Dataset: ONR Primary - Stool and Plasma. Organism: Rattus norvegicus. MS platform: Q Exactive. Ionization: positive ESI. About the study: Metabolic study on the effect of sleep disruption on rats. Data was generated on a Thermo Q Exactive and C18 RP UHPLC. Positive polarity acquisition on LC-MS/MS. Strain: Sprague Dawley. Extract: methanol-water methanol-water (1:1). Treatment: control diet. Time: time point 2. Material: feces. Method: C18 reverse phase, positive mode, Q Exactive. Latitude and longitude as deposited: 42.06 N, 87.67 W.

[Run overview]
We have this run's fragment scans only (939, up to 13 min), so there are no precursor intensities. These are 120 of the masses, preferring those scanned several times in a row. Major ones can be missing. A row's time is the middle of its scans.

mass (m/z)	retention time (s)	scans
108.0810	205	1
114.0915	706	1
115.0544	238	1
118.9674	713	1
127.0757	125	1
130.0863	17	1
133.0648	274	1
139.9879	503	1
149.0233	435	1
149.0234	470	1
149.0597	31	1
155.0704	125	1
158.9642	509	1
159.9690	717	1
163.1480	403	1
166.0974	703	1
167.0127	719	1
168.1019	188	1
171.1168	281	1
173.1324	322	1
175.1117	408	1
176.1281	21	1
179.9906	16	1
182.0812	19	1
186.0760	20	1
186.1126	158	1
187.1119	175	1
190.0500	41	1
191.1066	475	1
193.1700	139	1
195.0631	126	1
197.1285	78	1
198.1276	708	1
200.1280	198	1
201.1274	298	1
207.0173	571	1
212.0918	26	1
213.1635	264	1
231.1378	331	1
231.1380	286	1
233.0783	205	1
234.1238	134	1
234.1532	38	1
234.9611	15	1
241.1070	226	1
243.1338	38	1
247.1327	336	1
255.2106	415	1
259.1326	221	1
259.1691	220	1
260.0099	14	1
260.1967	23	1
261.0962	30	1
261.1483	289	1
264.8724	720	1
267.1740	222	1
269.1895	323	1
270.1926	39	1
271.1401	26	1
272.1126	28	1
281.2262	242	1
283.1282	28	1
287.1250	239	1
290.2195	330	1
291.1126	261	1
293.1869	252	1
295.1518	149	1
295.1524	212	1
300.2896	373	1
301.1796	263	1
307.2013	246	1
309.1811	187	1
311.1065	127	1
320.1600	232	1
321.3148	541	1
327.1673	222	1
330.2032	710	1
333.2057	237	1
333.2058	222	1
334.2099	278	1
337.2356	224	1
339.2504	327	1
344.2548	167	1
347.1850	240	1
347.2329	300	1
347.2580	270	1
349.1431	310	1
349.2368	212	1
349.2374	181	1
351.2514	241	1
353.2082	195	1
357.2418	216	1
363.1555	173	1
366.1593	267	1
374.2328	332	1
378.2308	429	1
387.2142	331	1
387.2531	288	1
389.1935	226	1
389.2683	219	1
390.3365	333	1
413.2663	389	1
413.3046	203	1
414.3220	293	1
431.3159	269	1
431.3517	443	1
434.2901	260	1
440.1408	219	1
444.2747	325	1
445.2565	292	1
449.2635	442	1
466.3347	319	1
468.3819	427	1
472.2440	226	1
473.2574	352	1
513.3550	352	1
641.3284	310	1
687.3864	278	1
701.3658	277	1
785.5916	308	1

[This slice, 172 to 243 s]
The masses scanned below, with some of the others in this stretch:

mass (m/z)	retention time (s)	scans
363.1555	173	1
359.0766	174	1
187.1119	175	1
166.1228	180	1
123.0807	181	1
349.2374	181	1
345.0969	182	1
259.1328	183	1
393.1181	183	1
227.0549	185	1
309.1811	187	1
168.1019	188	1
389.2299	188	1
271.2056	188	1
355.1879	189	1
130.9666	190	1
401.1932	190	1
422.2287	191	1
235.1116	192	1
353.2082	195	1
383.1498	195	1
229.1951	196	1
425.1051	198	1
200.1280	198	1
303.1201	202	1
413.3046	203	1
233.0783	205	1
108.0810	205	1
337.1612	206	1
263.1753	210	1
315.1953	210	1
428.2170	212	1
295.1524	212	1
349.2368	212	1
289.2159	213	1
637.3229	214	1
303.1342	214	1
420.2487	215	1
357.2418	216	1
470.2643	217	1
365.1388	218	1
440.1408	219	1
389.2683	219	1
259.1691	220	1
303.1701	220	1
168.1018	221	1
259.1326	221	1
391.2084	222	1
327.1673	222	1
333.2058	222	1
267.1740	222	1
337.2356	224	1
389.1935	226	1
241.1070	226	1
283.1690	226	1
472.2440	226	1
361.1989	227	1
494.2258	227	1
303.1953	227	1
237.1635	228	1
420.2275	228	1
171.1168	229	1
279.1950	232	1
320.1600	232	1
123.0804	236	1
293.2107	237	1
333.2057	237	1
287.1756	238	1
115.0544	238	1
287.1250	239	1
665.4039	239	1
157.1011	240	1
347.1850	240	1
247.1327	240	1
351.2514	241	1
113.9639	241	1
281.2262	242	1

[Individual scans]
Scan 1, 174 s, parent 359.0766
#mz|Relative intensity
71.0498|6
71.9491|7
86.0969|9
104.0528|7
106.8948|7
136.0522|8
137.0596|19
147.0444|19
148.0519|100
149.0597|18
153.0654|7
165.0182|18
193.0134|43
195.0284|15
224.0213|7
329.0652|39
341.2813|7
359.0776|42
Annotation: Ion C18H15O8+, likely [M+H]+ of C18H14O8; structure open. Estimated probability 0.96. Class: Coumarinolignans.
Annotated peaks:
359.0776: precursor
329.0652: C17H13O7+ (loss of CH2O)
195.0284: C9H7O5+
193.0134: C9H5O5+
165.0182: C8H5O4+
149.0597: C9H9O2+
148.0519: C9H8O2+•
147.0444: C9H7O2+
137.0596: C8H9O2+
71.0498: C4H7O+
Candidates for C18H14O8 [M+H]+, with the chance of each:
O=c1ccc2cc3c(c(O)c2o1)OC(CO)C(c1ccc(O)c(O)c1)O3 (in silico) 6%
O=c1ccc2cc(O)c3c(c2o1)OC(CO)C(c1ccc(O)c(O)c1)O3 (in silico) 6%
not listed 88%

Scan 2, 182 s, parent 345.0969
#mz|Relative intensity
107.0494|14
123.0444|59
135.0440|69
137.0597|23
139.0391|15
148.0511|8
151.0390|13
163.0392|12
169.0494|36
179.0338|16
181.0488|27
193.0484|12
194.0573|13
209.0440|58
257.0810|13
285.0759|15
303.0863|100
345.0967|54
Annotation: Ion formula C18H17O7+; adduct and structure open. Estimated probability 0.99.
Annotated peaks:
345.0967: precursor
303.0863: C16H15O6+ (loss of C2H2O)
285.0759: C16H13O5+ (loss of C2H4O2)
257.0810: C15H13O4+ (loss of C3H4O3)
209.0440: C10H9O5+
194.0573: C10H10O4+•
181.0488: C9H9O4+
179.0338: C9H7O4+
169.0494: C8H9O4+
163.0392: C9H7O3+
151.0390: C8H7O3+
139.0391: C7H7O3+
137.0597: C8H9O2+
135.0440: C8H7O2+
123.0444: C7H7O2+
107.0494: C7H7O+

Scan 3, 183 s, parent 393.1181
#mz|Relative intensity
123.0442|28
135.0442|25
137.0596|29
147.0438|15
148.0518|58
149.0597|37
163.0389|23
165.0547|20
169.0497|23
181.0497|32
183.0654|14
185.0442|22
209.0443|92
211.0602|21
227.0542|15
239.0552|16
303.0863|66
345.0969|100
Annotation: Ion formula probably C19H21O9+. Estimated probability 0.59.
Annotated peaks:
345.0969: C18H17O7+ (loss of CH4O2)
303.0863: C16H15O6+ (loss of C3H6O3)
239.0552: C11H11O6+
211.0602: C10H11O5+
209.0443: C10H9O5+
185.0442: C8H9O5+
183.0654: C9H11O4+
181.0497: C9H9O4+
169.0497: C8H9O4+
165.0547: C9H9O3+
163.0389: C9H7O3+
149.0597: C9H9O2+
148.0518: C9H8O2+•
147.0438: C9H7O2+
137.0596: C8H9O2+
135.0442: C8H7O2+
123.0442: C7H7O2+

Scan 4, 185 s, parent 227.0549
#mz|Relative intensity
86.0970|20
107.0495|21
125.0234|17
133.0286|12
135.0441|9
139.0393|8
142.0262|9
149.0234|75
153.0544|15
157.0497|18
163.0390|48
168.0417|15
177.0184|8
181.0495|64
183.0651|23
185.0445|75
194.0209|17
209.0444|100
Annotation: The ion is best explained as C10H11O6+.
Annotated peaks:
209.0444: C10H9O5+ (loss of H2O)
194.0209: C9H6O5+•
185.0445: C8H9O5+ (loss of C2H2O)
183.0651: C9H11O4+ (loss of CO2)
181.0495: C9H9O4+ (loss of CH2O2)
177.0184: C9H5O4+
168.0417: C8H8O4+•
163.0390: C9H7O3+ (loss of CH2O2 + H2O)
157.0497: C7H9O4+ (loss of C3H2O2)
153.0544: C8H9O3+ (loss of C2H2O3)
149.0234: C8H5O3+ (loss of C2H6O3)
139.0393: C7H7O3+ (loss of C3H4O3)
135.0441: C8H7O2+ (loss of C2H4O4)
133.0286: C8H5O2+ (loss of C2H6O4)
125.0234: C6H5O3+
107.0495: C7H7O+

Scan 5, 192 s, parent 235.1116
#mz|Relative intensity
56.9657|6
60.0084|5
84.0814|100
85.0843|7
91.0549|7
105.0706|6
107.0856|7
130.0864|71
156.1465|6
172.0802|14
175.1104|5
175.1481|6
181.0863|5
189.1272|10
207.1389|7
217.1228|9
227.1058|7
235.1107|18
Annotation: Low-mass fragments fit 130.0864 C6H12NO2+, 84.0814 C5H10N+.

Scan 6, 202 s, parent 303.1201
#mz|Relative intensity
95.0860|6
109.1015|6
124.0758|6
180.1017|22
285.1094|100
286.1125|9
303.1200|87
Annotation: Ion C15H20NaO5+, likely [M+Na]+ of C15H20O5; structure open. Estimated probability 0.92.
Annotated peaks:
303.1200: precursor
285.1094: C15H18NaO4+ (loss of H2O)
109.1015: C8H13+
95.0860: C7H11+

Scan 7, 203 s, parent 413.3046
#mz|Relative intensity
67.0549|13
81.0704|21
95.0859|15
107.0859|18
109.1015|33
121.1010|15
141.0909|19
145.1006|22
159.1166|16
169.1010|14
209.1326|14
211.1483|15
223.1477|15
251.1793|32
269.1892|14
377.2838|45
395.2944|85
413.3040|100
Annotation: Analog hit: Anhydroscymnol | CC(CCC1OCC1CO)C1CCC2C3C(O)CC4CC(O)CCC4(C)C3CC(O)C12C | [M+H-2H2O]+ | delta -2.0157 | -H2. That gives C27H41O3+. The scaffold is a hypothesis.
Annotated peaks:
413.3040: precursor
395.2944: C27H39O2+ (loss of H2O)
377.2838: C27H37O+ (loss of 2 H2O)
251.1793: C19H23+
223.1477: C17H19+
211.1483: C16H19+
209.1326: C16H17+
169.1010: C13H13+
159.1166: C12H15+
145.1006: C11H13+
141.0909: C8H13O2+
121.1010: C9H13+
109.1015: C8H13+
107.0859: C8H11+

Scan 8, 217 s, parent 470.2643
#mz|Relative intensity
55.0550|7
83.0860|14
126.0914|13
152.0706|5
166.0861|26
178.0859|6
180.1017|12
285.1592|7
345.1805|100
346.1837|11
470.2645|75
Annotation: Ion formula C26H36N3O5+; adduct and structure open. May be an in-source fragment. Estimated probability 0.91.
Annotated peaks:
470.2645: precursor
345.1805: C19H25N2O4+
285.1592: C17H21N2O2+
180.1017: C10H14NO2+
178.0859: C10H12NO2+
166.0861: C9H12NO2+
152.0706: C8H10NO2+
126.0914: C7H12NO+
83.0860: C6H11+
55.0550: C4H7+

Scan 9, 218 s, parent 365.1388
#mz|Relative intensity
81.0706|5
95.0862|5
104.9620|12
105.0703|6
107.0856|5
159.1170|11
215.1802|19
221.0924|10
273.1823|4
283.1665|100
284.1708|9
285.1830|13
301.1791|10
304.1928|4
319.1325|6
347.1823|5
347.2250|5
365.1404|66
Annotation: Ion C17H26NaO5S+, likely [M+Na]+ of C17H26O5S; structure open. Estimated probability 0.94.
Annotated peaks:
365.1404: precursor
285.1830: C17H26NaO2+ (loss of SO3)
283.1665: C17H24NaO2+ (loss of H2O3S)
273.1823: C16H26NaO2+ (loss of CO3S)
215.1802: C16H23+
159.1170: C12H15+
107.0856: C8H11+
105.0703: C8H9+
104.9620: H2NaO3S+
95.0862: C7H11+
81.0706: C6H9+

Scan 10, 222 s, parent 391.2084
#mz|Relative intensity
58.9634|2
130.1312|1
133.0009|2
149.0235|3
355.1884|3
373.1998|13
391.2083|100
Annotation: Ion C20H32NaO6+, likely [M+Na]+ of C20H32O6; structure open. Estimated probability 0.94.
Annotated peaks:
391.2083: precursor
373.1998: C20H30NaO5+ (loss of H2O)
149.0235: C8H5O3+

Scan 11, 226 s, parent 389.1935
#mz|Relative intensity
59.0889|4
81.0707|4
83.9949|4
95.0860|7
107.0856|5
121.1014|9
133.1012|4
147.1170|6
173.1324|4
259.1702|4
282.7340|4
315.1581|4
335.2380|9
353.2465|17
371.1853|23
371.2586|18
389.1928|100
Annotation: Ion C20H30NaO6+, likely [M+Na]+ of C20H30O6; structure open.

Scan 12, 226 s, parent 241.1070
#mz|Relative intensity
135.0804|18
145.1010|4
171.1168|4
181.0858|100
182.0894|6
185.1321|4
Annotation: Ion C12H17O5+, likely [M+H]+ of C12H16O5; structure open. Estimated probability 0.91.
Annotated peaks:
181.0858: C10H13O3+ (loss of C2H4O2)
145.1010: C11H13+ (loss of CH4O5)
135.0804: C9H11O+

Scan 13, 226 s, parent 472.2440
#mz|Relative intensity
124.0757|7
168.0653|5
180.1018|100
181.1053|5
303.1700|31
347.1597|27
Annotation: Ion formula probably C25H34N3O6+. This ion alone may not settle the call. Estimated probability 0.74.
Annotated peaks:
347.1597: C18H23N2O5+
303.1700: C17H23N2O3+
180.1018: C10H14NO2+
168.0653: C8H10NO3+
124.0757: C7H10NO+

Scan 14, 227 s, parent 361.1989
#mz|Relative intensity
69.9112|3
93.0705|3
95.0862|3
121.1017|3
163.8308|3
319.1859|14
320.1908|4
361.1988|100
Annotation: Ion formula probably C19H30NaO5+. This scan alone may not settle the call.

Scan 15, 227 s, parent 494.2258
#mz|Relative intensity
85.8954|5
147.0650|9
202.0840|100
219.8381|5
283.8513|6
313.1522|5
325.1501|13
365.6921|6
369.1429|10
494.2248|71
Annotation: Candidate ion formulas, none certain: C25H33N3NaO6+, score 0.21.

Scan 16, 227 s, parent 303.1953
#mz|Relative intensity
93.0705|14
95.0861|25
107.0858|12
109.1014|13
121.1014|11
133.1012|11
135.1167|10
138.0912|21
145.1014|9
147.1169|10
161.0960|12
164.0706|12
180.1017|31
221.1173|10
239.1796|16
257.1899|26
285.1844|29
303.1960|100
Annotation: Neutral losses: H2O to 285.1844, CH2O2 to 257.1899, CH2O2 + H2O to 239.1796. Low-mass fragments fit 147.1169 C11H15+, 145.1014 C11H13+, 138.0912 C8H12NO+, 135.1167 C10H15+, 133.1012 C10H13+, 121.1014 C9H13+, 109.1014 C8H13+, 107.0858 C8H11+, 95.0861 C7H11+, 93.0705 C7H9+.

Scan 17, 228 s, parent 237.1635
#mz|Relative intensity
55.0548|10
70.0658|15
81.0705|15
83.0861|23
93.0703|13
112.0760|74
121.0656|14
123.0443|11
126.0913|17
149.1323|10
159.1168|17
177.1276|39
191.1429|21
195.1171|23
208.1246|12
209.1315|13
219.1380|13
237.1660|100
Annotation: Neutral losses: C2H4 to 209.1315, C3H6 to 195.1171, C6H6 to 159.1168. Low-mass fragments fit 159.1168 C12H15+, 93.0703 C7H9+, 83.0861 C6H11+, 81.0705 C6H9+, 55.0548 C4H7+.

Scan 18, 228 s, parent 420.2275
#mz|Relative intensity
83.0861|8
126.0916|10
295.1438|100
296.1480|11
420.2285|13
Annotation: Ion C25H30N3O3+, likely [M+H]+ of C25H29N3O3; structure open. Estimated probability 0.70.
Annotated peaks:
420.2285: precursor
295.1438: C18H19N2O2+
126.0916: C7H12NO+
83.0861: C6H11+

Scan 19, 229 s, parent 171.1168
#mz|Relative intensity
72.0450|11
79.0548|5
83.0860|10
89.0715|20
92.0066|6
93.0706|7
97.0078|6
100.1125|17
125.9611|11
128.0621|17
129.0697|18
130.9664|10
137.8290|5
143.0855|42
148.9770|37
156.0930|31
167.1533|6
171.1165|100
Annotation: Ion formula C13H15+; adduct and structure open.

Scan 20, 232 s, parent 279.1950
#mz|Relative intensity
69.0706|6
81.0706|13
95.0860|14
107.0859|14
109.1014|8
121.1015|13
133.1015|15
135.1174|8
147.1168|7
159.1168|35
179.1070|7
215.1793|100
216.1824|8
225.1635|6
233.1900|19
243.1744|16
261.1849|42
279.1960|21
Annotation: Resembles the [M+H-H2O]+ spectrum of 12,15-dihydroxy-7-methyl-8-oxabicyclo[11.3.0]hexadeca-2,10-dien-9-one (CC1CCCC=CC2CC(O)CC2C(O)C=CC(=O)O1, m/z 263.1642); the precursor differs by +CH4. That gives C17H27O3+. The formula is firmer than the structure.
Annotated peaks:
279.1960: precursor
261.1849: C17H25O2+ (loss of H2O)
243.1744: C17H23O+ (loss of 2 H2O)
233.1900: C16H25O+ (loss of CH2O2)
225.1635: C17H21+ (loss of 3 H2O)
215.1793: C16H23+ (loss of CH2O2 + H2O)
179.1070: C11H15O2+
159.1168: C12H15+
147.1168: C11H15+
135.1174: C10H15+
133.1015: C10H13+
121.1015: C9H13+
109.1014: C8H13+
107.0859: C8H11+
95.0860: C7H11+
81.0706: C6H9+

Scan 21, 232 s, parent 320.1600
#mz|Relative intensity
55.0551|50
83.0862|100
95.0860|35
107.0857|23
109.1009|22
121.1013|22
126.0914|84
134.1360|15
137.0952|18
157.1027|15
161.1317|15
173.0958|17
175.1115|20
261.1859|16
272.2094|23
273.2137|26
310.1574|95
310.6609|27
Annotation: Low-mass fragments fit 126.0914 C7H12NO+, 121.1013 C9H13+, 109.1009 C8H13+, 107.0857 C8H11+, 95.0860 C7H11+, 83.0862 C6H11+.

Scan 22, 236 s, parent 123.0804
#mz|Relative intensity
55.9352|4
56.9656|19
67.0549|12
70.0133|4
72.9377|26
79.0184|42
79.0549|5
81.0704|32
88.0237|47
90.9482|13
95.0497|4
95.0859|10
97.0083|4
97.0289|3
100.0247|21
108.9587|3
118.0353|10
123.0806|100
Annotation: Ion formula C8H11O+; adduct and structure open. May be an in-source fragment.

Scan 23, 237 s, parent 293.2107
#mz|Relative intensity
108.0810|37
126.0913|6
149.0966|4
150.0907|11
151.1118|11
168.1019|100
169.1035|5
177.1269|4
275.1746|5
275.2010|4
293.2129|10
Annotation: Ion formula C18H29O3+; adduct and structure open. Some main peaks are unassigned, so the spectrum may be mixed.

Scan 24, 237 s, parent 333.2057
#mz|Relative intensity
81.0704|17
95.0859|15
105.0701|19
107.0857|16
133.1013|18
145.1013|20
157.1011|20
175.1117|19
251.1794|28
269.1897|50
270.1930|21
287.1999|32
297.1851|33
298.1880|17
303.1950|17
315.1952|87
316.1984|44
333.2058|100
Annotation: Ion formula C20H29O4+; adduct and structure open. This scan alone may not settle the call. Estimated probability 0.97.
Annotated peaks:
333.2058: precursor
315.1952: C20H27O3+ (loss of H2O)
303.1950: C19H27O3+ (loss of CH2O)
297.1851: C20H25O2+ (loss of 2 H2O)
269.1897: C19H25O+ (loss of CH2O2 + H2O)
251.1794: C19H23+
175.1117: C12H15O+
157.1011: C12H13+
145.1013: C11H13+
133.1013: C10H13+
107.0857: C8H11+
105.0701: C8H9+
95.0859: C7H11+
81.0704: C6H9+

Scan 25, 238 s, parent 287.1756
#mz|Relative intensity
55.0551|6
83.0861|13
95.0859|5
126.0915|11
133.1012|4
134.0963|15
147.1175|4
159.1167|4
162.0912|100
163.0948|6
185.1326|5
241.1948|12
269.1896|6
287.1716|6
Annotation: Low-mass fragments fit 134.0963 C9H12N+, 126.0915 C7H12NO+, 95.0859 C7H11+, 83.0861 C6H11+. Candidate ion formulas, none certain: C17H23N2O2+, score 0.47.

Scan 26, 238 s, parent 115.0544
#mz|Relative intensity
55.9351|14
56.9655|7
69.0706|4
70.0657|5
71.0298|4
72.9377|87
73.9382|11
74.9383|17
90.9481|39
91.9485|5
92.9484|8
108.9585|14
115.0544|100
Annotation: Ion formula probably C9H7+. May be an in-source fragment. Some main peaks are unassigned, so the spectrum may be mixed.

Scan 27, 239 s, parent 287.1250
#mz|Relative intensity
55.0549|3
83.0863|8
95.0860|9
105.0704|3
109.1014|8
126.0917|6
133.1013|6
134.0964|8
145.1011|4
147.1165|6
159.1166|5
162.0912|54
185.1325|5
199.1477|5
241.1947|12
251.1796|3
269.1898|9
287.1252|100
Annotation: Ion C15H20NaO4+, likely [M+Na]+ of C15H20O4; structure open.

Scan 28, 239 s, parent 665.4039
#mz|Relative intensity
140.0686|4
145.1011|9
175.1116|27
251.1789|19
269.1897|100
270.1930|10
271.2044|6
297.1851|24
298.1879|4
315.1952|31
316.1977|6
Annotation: Ion formula C40H57O8+; adduct and structure open. Estimated probability 0.94.
Annotated peaks:
315.1952: C20H27O3+
297.1851: C20H25O2+
269.1897: C19H25O+
251.1789: C19H23+
175.1116: C12H15O+
145.1011: C11H13+

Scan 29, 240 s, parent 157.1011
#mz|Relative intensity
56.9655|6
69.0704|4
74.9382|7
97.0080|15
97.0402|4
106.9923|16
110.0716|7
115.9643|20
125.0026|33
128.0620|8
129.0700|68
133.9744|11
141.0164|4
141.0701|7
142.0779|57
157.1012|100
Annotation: Ion formula C12H13+; adduct and structure open. This scan alone may not settle the call. Estimated probability 0.98.
Annotated peaks:
157.1012: precursor
142.0779: C11H10+•
141.0701: C11H9+ (loss of CH4)
129.0700: C10H9+ (loss of C2H4)
128.0620: C10H8+•
69.0704: C5H9+ (loss of C7H4)

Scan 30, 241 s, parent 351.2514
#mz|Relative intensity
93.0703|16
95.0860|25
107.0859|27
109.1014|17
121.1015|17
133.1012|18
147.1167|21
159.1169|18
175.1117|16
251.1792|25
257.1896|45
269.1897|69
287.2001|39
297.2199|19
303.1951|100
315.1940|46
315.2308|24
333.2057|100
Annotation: Ion formula probably C21H35O4+. Estimated probability 0.57.
Annotated peaks:
303.1951: C19H27O3+
287.2001: C19H27O2+
269.1897: C19H25O+
257.1896: C18H25O+
251.1792: C19H23+
175.1117: C12H15O+
159.1169: C12H15+
147.1167: C11H15+
133.1012: C10H13+
121.1015: C9H13+
109.1014: C8H13+
107.0859: C8H11+
95.0860: C7H11+
93.0703: C7H9+
Candidates for C21H34O4 [M+H]+, with the chance of each:
3alpha,20alpha,21-Trihydroxy-5beta-pregnane-11-one, CC12CC(=O)C3C(CCC4CC(O)CCC43C)C1CCC2C(O)CO 13%
Pregnanetriolone, CC(O)C1(O)CCC2C3CCC4CC(O)CCC4(C)C3C(=O)CC21C 6%
not listed 81%

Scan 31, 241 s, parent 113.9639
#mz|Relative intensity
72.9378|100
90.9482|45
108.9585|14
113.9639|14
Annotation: Reads as iron adduct ion (FeC2H4NO+). Estimated probability 0.97.

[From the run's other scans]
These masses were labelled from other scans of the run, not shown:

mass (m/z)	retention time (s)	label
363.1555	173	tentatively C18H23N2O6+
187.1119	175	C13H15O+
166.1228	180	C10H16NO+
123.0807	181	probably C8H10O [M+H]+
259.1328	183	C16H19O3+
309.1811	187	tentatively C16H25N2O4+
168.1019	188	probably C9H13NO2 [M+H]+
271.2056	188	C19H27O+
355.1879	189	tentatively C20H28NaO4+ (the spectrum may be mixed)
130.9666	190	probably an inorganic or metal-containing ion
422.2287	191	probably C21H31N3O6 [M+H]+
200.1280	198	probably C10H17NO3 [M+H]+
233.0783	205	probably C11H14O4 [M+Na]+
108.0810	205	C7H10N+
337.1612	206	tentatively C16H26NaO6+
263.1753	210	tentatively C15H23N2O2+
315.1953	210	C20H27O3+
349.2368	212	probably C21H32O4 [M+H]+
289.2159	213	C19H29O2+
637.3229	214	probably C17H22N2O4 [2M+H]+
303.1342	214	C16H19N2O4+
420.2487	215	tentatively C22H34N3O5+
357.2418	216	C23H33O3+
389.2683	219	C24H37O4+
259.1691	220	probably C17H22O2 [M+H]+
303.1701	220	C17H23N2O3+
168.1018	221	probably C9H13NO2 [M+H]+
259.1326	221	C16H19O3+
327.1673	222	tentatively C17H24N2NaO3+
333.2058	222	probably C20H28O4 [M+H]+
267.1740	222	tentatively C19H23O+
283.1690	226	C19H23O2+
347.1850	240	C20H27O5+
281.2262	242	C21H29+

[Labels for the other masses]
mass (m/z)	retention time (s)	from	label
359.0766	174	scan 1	probably C18H14O8 [M+H]+
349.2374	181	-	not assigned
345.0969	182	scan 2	C18H17O7+
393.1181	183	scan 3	tentatively C19H21O9+
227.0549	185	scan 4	C10H11O6+
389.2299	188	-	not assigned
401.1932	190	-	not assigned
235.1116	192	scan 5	not assigned
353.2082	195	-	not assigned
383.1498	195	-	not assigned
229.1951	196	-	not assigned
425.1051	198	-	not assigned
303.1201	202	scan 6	probably C15H20O5 [M+Na]+
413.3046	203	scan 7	C27H41O3+
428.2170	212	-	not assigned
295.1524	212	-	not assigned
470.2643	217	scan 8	probably C26H36N3O5+
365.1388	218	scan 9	probably C17H26O5S [M+Na]+
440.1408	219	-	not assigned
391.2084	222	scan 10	probably C20H32O6 [M+Na]+
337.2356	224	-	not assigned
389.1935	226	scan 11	probably C20H30O6 [M+Na]+
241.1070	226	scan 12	probably C12H16O5 [M+H]+
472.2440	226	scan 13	tentatively C25H34N3O6+
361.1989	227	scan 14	tentatively C19H30NaO5+
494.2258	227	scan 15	not assigned
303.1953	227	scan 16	not assigned
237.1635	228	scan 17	not assigned
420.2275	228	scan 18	probably C25H29N3O3 [M+H]+
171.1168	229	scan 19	probably C13H15+
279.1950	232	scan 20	C17H27O3+
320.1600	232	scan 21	not assigned
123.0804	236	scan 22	probably C8H11O+
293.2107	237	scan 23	probably C18H29O3+ (the spectrum may be mixed)
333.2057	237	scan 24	probably C20H29O4+
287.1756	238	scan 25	not assigned
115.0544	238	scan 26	tentatively C9H7+ (the spectrum may be mixed)
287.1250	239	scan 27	probably C15H20O4 [M+Na]+
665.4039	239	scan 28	C40H57O8+
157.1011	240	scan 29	probably C12H13+
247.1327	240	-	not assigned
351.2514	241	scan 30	tentatively C21H35O4+
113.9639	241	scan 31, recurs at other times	probably an iron adduct ion (perhaps background, or a peak's tail)